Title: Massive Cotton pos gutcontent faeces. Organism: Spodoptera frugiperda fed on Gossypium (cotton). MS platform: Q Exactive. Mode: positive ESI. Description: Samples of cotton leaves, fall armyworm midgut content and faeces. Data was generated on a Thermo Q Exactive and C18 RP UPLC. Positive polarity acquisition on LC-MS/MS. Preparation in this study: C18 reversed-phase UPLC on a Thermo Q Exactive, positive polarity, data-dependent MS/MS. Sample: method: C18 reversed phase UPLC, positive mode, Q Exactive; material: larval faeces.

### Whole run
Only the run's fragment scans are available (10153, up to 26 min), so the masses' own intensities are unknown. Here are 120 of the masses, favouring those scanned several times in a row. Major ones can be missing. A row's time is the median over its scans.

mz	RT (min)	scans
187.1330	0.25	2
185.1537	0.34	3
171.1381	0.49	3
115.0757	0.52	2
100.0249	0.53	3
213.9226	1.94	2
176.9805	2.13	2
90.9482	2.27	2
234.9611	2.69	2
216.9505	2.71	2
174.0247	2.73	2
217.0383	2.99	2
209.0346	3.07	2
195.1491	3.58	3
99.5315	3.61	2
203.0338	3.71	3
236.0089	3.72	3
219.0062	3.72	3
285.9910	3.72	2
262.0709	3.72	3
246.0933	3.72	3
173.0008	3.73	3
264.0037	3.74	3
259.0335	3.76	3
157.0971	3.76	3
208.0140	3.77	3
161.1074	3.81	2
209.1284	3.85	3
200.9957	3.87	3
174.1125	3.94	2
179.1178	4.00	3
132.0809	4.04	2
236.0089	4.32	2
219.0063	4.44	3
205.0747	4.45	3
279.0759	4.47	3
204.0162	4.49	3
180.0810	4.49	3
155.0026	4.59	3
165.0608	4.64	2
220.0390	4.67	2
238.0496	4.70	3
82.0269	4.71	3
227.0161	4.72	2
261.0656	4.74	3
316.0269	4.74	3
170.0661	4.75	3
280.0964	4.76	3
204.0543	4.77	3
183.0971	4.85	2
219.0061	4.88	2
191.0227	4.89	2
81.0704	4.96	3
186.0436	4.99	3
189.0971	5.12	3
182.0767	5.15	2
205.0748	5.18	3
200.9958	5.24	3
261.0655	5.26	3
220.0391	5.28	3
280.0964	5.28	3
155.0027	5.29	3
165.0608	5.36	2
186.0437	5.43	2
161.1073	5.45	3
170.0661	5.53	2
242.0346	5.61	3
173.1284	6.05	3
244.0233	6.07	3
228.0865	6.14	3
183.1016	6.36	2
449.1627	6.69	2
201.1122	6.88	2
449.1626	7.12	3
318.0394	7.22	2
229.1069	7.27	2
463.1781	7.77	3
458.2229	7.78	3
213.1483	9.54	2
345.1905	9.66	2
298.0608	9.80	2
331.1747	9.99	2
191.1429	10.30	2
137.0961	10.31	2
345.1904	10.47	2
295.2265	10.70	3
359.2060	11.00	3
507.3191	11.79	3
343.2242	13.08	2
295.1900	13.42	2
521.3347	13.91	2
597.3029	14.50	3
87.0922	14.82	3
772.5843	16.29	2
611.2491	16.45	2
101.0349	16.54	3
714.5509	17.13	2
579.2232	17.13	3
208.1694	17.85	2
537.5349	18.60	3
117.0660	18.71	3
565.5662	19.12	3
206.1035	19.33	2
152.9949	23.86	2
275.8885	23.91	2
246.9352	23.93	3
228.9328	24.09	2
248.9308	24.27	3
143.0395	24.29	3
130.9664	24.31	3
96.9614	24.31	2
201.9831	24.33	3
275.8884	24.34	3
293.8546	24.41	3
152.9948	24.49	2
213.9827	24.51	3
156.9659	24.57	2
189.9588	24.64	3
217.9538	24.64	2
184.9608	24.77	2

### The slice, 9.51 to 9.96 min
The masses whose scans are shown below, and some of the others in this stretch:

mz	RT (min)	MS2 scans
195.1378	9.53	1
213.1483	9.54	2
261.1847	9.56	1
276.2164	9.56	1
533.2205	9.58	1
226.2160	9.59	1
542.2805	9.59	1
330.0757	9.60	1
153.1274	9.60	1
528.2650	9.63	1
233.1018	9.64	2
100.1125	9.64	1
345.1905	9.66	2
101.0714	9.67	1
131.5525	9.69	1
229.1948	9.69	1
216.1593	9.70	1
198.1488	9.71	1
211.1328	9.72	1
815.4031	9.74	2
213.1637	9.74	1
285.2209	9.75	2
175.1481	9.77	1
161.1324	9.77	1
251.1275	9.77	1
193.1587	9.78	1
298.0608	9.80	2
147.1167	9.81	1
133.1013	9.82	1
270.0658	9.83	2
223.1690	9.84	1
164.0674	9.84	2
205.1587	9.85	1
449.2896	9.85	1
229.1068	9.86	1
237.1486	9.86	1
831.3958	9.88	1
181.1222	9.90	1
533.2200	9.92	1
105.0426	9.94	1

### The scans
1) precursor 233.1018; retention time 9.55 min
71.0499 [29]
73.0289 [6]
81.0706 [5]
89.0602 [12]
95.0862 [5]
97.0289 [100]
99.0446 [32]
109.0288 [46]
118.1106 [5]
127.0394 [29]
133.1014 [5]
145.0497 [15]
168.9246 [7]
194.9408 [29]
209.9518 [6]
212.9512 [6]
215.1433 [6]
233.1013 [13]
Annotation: Composition C10H17O6+; not identified further. Confidence 0.98.
Fragment ions:
  71.0499 C4H7O+
  73.0289 C3H5O2+
  81.0706 C6H9+
  89.0602 C4H9O2+
  95.0862 C7H11+
  97.0289 C5H5O2+
  99.0446 C5H7O2+
  109.0288 C6H5O2+
  127.0394 C6H7O3+
  145.0497 C6H9O4+ (C4H8O2 lost)
  233.1013 C10H17O6+ precursor

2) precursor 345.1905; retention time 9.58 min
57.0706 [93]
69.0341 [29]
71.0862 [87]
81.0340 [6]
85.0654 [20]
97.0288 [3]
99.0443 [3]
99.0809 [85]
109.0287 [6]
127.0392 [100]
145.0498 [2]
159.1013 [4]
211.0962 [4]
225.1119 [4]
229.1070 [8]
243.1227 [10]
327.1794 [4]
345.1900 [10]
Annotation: Composition C17H29O7+; not identified further. Confidence 0.96.
Fragment ions:
  57.0706 C4H9+
  69.0341 C4H5O+
  71.0862 C5H11+
  81.0340 C5H5O+
  85.0654 C5H9O+
  99.0809 C6H11O+
  109.0287 C6H5O2+
  127.0392 C6H7O3+
  159.1013 C8H15O3+
  211.0962 C11H15O4+
  229.1070 C11H17O5+
  243.1227 C12H19O5+
  345.1900 C17H29O7+ precursor

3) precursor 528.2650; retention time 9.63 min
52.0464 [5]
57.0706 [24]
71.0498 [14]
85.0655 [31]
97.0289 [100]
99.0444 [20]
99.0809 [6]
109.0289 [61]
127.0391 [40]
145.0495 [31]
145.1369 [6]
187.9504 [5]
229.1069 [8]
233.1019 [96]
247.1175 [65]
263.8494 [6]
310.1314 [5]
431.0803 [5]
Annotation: Tentative composition C22H42NO13+. Confidence 0.87.
Candidates for C22H38O13 [M+NH4]+, with the chance of each:
  CC(C)CC(=O)OC1C(CO)OC(OC2(CO)OC(CO)C(O)C2O)C(OC(=O)CC(C)C)C1O 0.16
  CCC(C)C(=O)OC1C(O)C(OC2(CO)OC(CO)C(O)C2O)OC(CO)C1OC(=O)CC(C)C 0.15
  CC(C)CC(=O)OC1C(CO)OC(OC2(CO)OC(CO)C(O)C2OC(=O)CC(C)C)C(O)C1O 0.13
  CC(C)CC(=O)OC1C(CO)OC(OC2(CO)OC(CO)C(O)C2O)C(O)C1OC(=O)CC(C)C 0.12
  CCC(C)C(=O)OC1C(OC2(CO)OC(CO)C(O)C2O)OC(CO)C(OC(=O)CC(C)C)C1O 0.06
  other 0.38
Fragment ions:
  57.0706 C4H9+
  71.0498 C4H7O+
  85.0655 C5H9O+
  97.0289 C5H5O2+
  99.0444 C5H7O2+
  99.0809 C6H11O+
  109.0289 C6H5O2+
  127.0391 C6H7O3+
  145.0495 C6H9O4+
  229.1069 C11H17O5+
  233.1019 C10H17O6+
  247.1175 C11H19O6+

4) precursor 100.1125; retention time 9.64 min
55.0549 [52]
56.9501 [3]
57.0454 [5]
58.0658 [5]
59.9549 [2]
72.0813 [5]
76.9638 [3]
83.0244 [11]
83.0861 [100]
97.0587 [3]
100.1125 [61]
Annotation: Composition C6H14N+; not identified further. Confidence 0.92. Likely class: Organonitrogen compounds.
Fragment ions:
  55.0549 C4H7+ (C2H7N lost)
  58.0658 C3H8N+ (C3H6 lost)
  72.0813 C4H10N+ (C2H4 lost)
  83.0861 C6H11+ (NH3 lost)
  100.1125 C6H14N+ precursor

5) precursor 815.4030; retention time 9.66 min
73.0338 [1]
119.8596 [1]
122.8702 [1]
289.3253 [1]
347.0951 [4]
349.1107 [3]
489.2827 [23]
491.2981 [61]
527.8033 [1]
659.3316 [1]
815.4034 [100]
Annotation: Ion C38H64NaO17+, likely [M+Na]+ of C38H64O17; structure open. Confidence 0.98. Likely class: Prenol lipids.
Fragment ions:
  347.0951 C12H20NaO10+
  349.1107 C12H22NaO10+
  489.2827 C26H42NaO7+
  491.2981 C26H44NaO7+
  815.4034 C38H64NaO17+ precursor

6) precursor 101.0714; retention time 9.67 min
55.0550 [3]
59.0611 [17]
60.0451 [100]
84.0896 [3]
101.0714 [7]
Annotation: Tentative composition C4H9N2O+. Confidence 0.69.
Fragment ions:
  59.0611 C2H7N2+ (C2H2O lost)
  60.0451 C2H6NO+ (C2H3N lost)
  101.0714 C4H9N2O+ precursor

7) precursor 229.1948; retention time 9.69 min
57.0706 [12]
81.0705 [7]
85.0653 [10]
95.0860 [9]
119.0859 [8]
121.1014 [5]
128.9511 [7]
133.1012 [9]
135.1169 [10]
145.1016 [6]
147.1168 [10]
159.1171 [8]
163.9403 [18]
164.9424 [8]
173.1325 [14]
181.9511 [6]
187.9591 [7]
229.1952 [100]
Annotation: Tentative composition C17H25+. Confidence 0.80.
Fragment ions:
  57.0706 C4H9+
  81.0705 C6H9+
  95.0860 C7H11+
  119.0859 C9H11+
  121.1014 C9H13+
  133.1012 C10H13+ (C7H12 lost)
  135.1169 C10H15+ (C7H10 lost)
  145.1016 C11H13+ (C6H12 lost)
  147.1168 C11H15+ (C6H10 lost)
  159.1171 C12H15+ (C5H10 lost)
  173.1325 C13H17+ (C4H8 lost)
  229.1952 C17H25+ precursor

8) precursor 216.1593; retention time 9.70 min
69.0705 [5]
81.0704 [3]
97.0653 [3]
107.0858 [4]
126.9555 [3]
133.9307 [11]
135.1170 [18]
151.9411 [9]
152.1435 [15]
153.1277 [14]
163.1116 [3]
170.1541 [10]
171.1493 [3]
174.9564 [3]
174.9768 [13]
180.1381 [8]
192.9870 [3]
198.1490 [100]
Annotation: Ion C11H22NO3+, likely [M+H]+ of C11H21NO3; structure open. Confidence 0.94.
Candidates for C11H21NO3 [M+H]+, with the chance of each:
  11-amino-11-oxoundecanoic acid, NC(=O)CCCCCCCCCC(=O)O (in silico) 0.12
  other 0.88
Fragment ions:
  69.0705 C5H9+
  107.0858 C8H11+
  135.1170 C10H15+
  152.1435 C10H18N+ (CH2O2 + H2O lost)
  153.1277 C10H17O+ (CH5NO2 lost)
  170.1541 C10H20NO+ (CH2O2 lost)
  180.1381 C11H18NO+ (2 H2O lost)
  198.1490 C11H20NO2+ (H2O lost)

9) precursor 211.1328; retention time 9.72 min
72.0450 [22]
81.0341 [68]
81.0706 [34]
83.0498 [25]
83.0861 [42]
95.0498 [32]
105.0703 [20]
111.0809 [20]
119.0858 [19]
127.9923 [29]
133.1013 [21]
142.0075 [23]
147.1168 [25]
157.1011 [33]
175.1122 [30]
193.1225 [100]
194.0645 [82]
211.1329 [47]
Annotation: Composition C12H19O3+; not identified further. Confidence 1.00.
Candidates for C12H18O3 [M+H]+, with the chance of each:
  2-furan-octanoic acid, O=C(O)CCCCCCCc1ccco1 0.28
  other 0.72
Fragment ions:
  81.0341 C5H5O+
  81.0706 C6H9+
  83.0498 C5H7O+
  83.0861 C6H11+
  95.0498 C6H7O+
  105.0703 C8H9+
  111.0809 C7H11O+
  119.0858 C9H11+ (C3H8O3 lost)
  133.1013 C10H13+ (C2H6O3 lost)
  147.1168 C11H15+ (CH2O2 + H2O lost)
  157.1011 C12H13+ (3 H2O lost)
  175.1122 C12H15O+ (2 H2O lost)
  193.1225 C12H17O2+ (H2O lost)
  211.1329 C12H19O3+ precursor

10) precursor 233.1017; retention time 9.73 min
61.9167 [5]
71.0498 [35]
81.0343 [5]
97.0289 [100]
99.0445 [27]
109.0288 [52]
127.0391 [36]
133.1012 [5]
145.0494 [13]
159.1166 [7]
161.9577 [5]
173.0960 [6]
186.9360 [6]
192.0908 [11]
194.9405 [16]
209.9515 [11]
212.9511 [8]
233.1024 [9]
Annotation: Composition C10H17O6+; not identified further. Confidence 0.98.
Fragment ions:
  71.0498 C4H7O+
  81.0343 C5H5O+
  97.0289 C5H5O2+
  99.0445 C5H7O2+
  109.0288 C6H5O2+
  127.0391 C6H7O3+
  145.0494 C6H9O4+ (C4H8O2 lost)
  233.1024 C10H17O6+ precursor

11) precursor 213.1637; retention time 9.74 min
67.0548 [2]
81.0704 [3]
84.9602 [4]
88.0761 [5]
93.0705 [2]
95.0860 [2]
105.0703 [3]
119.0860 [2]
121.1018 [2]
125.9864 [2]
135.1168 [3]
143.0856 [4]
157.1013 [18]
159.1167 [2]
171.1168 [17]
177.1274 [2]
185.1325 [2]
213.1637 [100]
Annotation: Composition C16H21+; not identified further. Confidence 1.00.
Candidates for C16H22O [M+H-H2O]+, with the chance of each:
  1,4a-dimethyl-2,3,4,9,10,10a-hexahydrophenanthren-1-ol, CC1(O)CCCC2(C)c3ccccc3CCC12 0.13
  1,1,4a-trimethyl-3,4,9,9a-tetrahydro-2H-fluoren-9-ol, CC1(C)CCCC2(C)c3ccccc3C(O)C12 0.07
  2,4a-dimethyl-1,3,4,9,10,10a-hexahydrophenanthren-2-ol, CC1(O)CCC2(C)c3ccccc3CCC2C1 0.05
  other 0.75
Fragment ions:
  67.0548 C5H7+
  81.0704 C6H9+
  93.0705 C7H9+
  95.0860 C7H11+
  105.0703 C8H9+
  119.0860 C9H11+ (C7H10 lost)
  121.1018 C9H13+ (C7H8 lost)
  135.1168 C10H15+ (C6H6 lost)
  143.0856 C11H11+ (C5H10 lost)
  157.1013 C12H13+ (C4H8 lost)
  159.1167 C12H15+ (C4H6 lost)
  171.1168 C13H15+ (C3H6 lost)
  185.1325 C14H17+ (C2H4 lost)
  213.1637 C16H21+ precursor

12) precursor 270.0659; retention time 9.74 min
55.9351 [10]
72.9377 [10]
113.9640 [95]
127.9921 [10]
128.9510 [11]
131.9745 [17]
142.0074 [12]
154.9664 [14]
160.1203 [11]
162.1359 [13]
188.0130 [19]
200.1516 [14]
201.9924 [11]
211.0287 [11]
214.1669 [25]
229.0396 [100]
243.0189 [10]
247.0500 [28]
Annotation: No formula scored well. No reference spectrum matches.

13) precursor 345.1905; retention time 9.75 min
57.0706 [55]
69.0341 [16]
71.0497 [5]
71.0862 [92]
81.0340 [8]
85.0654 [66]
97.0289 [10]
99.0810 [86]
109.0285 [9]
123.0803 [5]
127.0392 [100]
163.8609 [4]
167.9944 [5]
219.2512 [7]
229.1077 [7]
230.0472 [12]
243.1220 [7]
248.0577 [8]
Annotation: Composition C17H29O7+; not identified further. Confidence 0.96.
Fragment ions:
  57.0706 C4H9+
  69.0341 C4H5O+
  71.0497 C4H7O+
  71.0862 C5H11+
  81.0340 C5H5O+
  85.0654 C5H9O+
  97.0289 C5H5O2+
  99.0810 C6H11O+
  109.0285 C6H5O2+
  123.0803 C8H11O+
  127.0392 C6H7O3+
  229.1077 C11H17O5+

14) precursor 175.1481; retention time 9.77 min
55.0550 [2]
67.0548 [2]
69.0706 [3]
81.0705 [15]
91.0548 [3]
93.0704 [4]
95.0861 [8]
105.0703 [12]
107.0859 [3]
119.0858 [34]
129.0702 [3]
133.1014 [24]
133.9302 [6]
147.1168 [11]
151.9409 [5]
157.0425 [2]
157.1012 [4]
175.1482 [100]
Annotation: Composition C13H19+; not identified further. Confidence 1.00.
Candidates for C13H20O [M+H-H2O]+, with the chance of each:
  2,5,5-trimethyl-1,3,6,7-tetrahydronaphthalen-2-ol, CC1(O)CC=C2C(=CCCC2(C)C)C1 0.12
  CC1=CC2=CC(O)CC(C)(C)C2CC1 (in silico) 0.03
  other 0.85
Fragment ions:
  55.0550 C4H7+
  67.0548 C5H7+
  69.0706 C5H9+
  81.0705 C6H9+ (C7H10 lost)
  91.0548 C7H7+ (C6H12 lost)
  93.0704 C7H9+ (C6H10 lost)
  95.0861 C7H11+ (C6H8 lost)
  105.0703 C8H9+ (C5H10 lost)
  107.0859 C8H11+ (C5H8 lost)
  119.0858 C9H11+ (C4H8 lost)
  133.1014 C10H13+ (C3H6 lost)
  147.1168 C11H15+ (C2H4 lost)
  175.1482 C13H19+ precursor

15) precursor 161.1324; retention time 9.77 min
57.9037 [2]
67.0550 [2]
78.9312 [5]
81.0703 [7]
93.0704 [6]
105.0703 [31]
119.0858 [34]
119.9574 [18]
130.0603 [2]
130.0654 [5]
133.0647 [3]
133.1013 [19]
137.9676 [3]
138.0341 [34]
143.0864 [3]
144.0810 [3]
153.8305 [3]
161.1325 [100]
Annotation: Composition C12H17+; not identified further. Confidence 1.00.
Candidates for C12H18O [M+H-H2O]+, with the chance of each:
  1-ethenyl-2-methyl-5-prop-1-en-2-ylcyclohex-2-en-1-ol, C=CC1(O)CC(C(=C)C)CC=C1C 0.12
  CC1(C)C2CC=C(C3(O)CC3)C1C2 0.12
  2-ethenyl-6-ethylidenebicyclo[2.2.2]octan-2-ol, C=CC1(O)CC2CCC1C(=CC)C2 0.06
  3-(6,6-dimethyl-2-bicyclo[3.1.1]hept-2-enyl)prop-2-en-1-ol, CC1(C)C2CC=C(C=CCO)C1C2 0.04
  other 0.66
Fragment ions:
  67.0550 C5H7+ (C7H10 lost)
  81.0703 C6H9+ (C6H8 lost)
  93.0704 C7H9+ (C5H8 lost)
  105.0703 C8H9+ (C4H8 lost)
  119.0858 C9H11+ (C3H6 lost)
  133.1013 C10H13+ (C2H4 lost)
  161.1325 C12H17+ precursor

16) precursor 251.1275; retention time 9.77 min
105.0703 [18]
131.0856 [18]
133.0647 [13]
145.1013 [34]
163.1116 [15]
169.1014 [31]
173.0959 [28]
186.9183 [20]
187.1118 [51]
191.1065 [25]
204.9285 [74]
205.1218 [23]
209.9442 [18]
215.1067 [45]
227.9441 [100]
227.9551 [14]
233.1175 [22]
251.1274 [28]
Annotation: Composition C14H19O4+; not identified further. Confidence 0.98.
Fragment ions:
  105.0703 C8H9+
  131.0856 C10H11+
  133.0647 C9H9O+
  145.1013 C11H13+
  163.1116 C11H15O+ (C3H4O3 lost)
  169.1014 C13H13+
  173.0959 C12H13O+ (C2H6O3 lost)
  187.1118 C13H15O+ (CH2O2 + H2O lost)
  191.1065 C12H15O2+ (C2H4O2 lost)
  215.1067 C14H15O2+ (2 H2O lost)
  233.1175 C14H17O3+ (H2O lost)
  251.1274 C14H19O4+ precursor

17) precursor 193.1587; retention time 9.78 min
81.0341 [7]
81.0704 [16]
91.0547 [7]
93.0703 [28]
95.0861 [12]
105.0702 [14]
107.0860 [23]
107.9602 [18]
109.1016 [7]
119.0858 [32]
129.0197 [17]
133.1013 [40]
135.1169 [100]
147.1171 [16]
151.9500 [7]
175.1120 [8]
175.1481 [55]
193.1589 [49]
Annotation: Composition C13H21O+; not identified further. Confidence 1.00.
Fragment ions:
  81.0341 C5H5O+
  81.0704 C6H9+
  91.0547 C7H7+
  93.0703 C7H9+
  95.0861 C7H11+ (C6H10O lost)
  105.0702 C8H9+ (C5H12O lost)
  107.0860 C8H11+ (C5H10O lost)
  109.1016 C8H13+ (C5H8O lost)
  119.0858 C9H11+ (C4H10O lost)
  133.1013 C10H13+ (C3H8O lost)
  135.1169 C10H15+ (C3H6O lost)
  147.1171 C11H15+ (C2H6O lost)
  175.1481 C13H19+ (H2O lost)
  193.1589 C13H21O+ precursor

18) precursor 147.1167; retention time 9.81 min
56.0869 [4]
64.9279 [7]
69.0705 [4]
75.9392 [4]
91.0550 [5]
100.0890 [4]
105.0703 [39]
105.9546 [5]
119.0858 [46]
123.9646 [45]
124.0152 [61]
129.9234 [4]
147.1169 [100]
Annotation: Tentative composition C11H15+.

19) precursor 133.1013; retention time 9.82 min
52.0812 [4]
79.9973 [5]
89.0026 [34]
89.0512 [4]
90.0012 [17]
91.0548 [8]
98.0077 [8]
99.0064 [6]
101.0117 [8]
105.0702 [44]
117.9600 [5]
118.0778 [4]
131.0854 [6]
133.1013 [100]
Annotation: Composition C10H13+; not identified further.

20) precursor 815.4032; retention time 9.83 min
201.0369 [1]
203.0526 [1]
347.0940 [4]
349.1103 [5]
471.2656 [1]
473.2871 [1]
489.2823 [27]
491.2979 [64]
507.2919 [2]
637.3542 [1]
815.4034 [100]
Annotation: Ion C38H64NaO17+, likely [M+Na]+ of C38H64O17; structure open. Confidence 0.98. Likely class: Prenol lipids.
Fragment ions:
  349.1103 C12H22NaO10+
  489.2823 C26H42NaO7+
  491.2979 C26H44NaO7+
  815.4034 C38H64NaO17+ precursor

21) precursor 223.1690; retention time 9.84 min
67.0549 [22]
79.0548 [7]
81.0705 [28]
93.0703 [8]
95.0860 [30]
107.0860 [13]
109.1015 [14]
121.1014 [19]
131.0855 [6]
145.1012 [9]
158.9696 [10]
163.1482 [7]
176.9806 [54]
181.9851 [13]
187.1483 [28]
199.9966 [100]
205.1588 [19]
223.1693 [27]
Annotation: Composition C14H23O2+; not identified further.

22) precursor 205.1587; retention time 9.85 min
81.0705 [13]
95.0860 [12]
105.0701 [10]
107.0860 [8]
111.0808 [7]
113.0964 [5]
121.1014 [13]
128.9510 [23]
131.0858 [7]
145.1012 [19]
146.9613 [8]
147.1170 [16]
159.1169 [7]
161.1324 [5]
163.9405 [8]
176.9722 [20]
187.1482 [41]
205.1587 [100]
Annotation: Composition C14H21O+; not identified further. Confidence 1.00.
Fragment ions:
  81.0705 C6H9+
  95.0860 C7H11+
  105.0701 C8H9+
  107.0860 C8H11+ (C6H10O lost)
  111.0808 C7H11O+ (C7H10 lost)
  113.0964 C7H13O+ (C7H8 lost)
  121.1014 C9H13+ (C5H8O lost)
  131.0858 C10H11+ (C4H10O lost)
  145.1012 C11H13+ (C3H8O lost)
  147.1170 C11H15+ (C3H6O lost)
  159.1169 C12H15+ (C2H6O lost)
  161.1324 C12H17+ (C2H4O lost)
  187.1482 C14H19+ (H2O lost)
  205.1587 C14H21O+ precursor

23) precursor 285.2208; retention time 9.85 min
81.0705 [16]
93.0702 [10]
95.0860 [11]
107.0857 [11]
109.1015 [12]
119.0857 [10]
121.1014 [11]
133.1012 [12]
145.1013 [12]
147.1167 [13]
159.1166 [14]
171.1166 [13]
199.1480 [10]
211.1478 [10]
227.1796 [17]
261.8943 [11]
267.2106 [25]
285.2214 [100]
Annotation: Composition C20H29O+; not identified further. Confidence 1.00.
Fragment ions:
  81.0705 C6H9+
  93.0702 C7H9+
  95.0860 C7H11+
  107.0857 C8H11+
  109.1015 C8H13+
  119.0857 C9H11+
  121.1014 C9H13+
  133.1012 C10H13+
  145.1013 C11H13+
  147.1167 C11H15+
  159.1166 C12H15+
  171.1166 C13H15+
  199.1480 C15H19+ (C5H10O lost)
  211.1478 C16H19+ (C4H10O lost)
  227.1796 C17H23+ (C3H6O lost)
  267.2106 C20H27+ (H2O lost)
  285.2214 C20H29O+ precursor

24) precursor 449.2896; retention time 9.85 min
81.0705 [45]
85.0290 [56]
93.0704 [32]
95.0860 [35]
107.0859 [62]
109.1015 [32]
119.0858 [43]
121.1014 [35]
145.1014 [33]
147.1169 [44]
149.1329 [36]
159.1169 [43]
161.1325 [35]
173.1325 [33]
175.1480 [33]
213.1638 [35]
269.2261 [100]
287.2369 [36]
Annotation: Composition C26H41O6+; not identified further. Confidence 1.00. Likely class: Prenol lipids.
Fragment ions:
  81.0705 C6H9+
  85.0290 C4H5O2+
  93.0704 C7H9+
  95.0860 C7H11+
  107.0859 C8H11+
  109.1015 C8H13+
  119.0858 C9H11+
  121.1014 C9H13+
  145.1014 C11H13+
  147.1169 C11H15+
  149.1329 C11H17+
  159.1169 C12H15+
  161.1325 C12H17+
  173.1325 C13H17+
  175.1480 C13H19+
  213.1638 C16H21+
  269.2261 C20H29+
  287.2369 C20H31O+

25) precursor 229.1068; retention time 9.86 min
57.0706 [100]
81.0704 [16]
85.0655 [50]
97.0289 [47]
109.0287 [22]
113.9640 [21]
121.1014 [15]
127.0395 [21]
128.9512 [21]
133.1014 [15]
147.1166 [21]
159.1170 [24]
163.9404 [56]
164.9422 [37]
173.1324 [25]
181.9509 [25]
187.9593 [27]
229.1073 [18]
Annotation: Tentative composition C11H17O5+.

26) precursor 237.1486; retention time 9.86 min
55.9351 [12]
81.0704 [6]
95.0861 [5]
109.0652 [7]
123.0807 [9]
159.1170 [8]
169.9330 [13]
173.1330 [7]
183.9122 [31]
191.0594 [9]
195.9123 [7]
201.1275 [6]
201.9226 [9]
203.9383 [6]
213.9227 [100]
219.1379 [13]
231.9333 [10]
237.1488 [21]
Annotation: Composition C14H21O3+; not identified further. Another ion of the same compound would help confirm this. Some main peaks are unassigned, so the spectrum may be mixed.

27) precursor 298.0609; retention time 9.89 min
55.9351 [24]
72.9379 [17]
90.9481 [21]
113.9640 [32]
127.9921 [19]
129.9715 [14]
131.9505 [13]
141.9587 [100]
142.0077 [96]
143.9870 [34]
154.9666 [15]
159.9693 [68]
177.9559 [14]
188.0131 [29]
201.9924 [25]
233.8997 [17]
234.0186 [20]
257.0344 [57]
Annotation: Reads as inorganic or metal-containing ion. Confidence 0.80.

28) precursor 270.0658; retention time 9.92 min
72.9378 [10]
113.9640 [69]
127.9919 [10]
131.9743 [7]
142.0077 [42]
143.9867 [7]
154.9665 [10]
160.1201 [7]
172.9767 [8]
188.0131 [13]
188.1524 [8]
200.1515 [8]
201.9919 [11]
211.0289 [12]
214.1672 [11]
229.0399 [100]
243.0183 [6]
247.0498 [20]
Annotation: No formula scored well. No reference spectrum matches.

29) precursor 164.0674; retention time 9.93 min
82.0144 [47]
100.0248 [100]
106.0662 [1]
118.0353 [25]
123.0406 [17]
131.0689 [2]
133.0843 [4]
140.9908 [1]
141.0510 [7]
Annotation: Probably not a sample metabolite as such: magnesium adduct ion, MgC6H10N3O+. Confidence 0.56.

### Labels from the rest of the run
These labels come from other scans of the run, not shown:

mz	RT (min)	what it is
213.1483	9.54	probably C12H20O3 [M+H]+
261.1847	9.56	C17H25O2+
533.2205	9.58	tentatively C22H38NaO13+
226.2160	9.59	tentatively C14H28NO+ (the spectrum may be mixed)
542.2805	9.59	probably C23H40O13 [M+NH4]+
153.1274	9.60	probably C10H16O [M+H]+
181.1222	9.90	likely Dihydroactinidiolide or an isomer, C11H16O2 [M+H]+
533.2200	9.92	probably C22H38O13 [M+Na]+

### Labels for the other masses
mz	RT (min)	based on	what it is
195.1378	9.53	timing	probably [M+H-H2O]+ of the molecule that gives 213.1483 (C12H20O3)
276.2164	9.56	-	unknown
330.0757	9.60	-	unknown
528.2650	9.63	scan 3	tentatively C22H42NO13+
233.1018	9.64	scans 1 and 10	C10H17O6+
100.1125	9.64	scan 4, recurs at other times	C6H14N+ (perhaps background, or a peak's tail)
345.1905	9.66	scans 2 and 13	C17H29O7+
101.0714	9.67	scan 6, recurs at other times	tentatively C4H9N2O+ (perhaps background, or a peak's tail)
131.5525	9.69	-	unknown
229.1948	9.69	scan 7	tentatively C17H25+
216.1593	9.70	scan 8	probably C11H21NO3 [M+H]+
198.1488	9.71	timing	probably [M+H-H2O]+ of the molecule that gives 216.1593 (C11H21NO3)
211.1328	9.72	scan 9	C12H19O3+
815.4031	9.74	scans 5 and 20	probably C38H64O17 [M+Na]+
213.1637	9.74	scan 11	C16H21+
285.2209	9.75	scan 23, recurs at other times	C20H29O+ (perhaps background, or a peak's tail)
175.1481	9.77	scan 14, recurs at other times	C13H19+ (perhaps background, or a peak's tail)
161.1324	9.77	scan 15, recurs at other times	C12H17+ (perhaps background, or a peak's tail)
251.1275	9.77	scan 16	C14H19O4+
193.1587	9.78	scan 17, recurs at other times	C13H21O+ (perhaps background, or a peak's tail)
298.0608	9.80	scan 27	probably an inorganic or metal-containing ion
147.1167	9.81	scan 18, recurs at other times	tentatively C11H15+ (perhaps background, or a peak's tail)
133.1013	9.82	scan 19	probably C10H13+
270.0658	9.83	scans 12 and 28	unknown
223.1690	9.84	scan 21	probably C14H23O2+
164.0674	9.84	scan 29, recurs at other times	probably a magnesium adduct ion (perhaps background, or a peak's tail)
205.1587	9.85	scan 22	C14H21O+
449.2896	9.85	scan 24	C26H41O6+
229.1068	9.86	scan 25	tentatively C11H17O5+
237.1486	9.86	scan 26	probably C14H21O3+ (the spectrum may be mixed)
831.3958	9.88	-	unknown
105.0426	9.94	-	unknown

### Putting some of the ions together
- At 9.54 min, 2 masses probably come from one molecule, C12H20O3: 213.1483 [M+H]+ and 195.1378 [M+H-H2O]+.
- At 9.70 min, 2 masses probably come from one molecule, C11H21NO3: 216.1593 [M+H]+ and 198.1488 [M+H-H2O]+.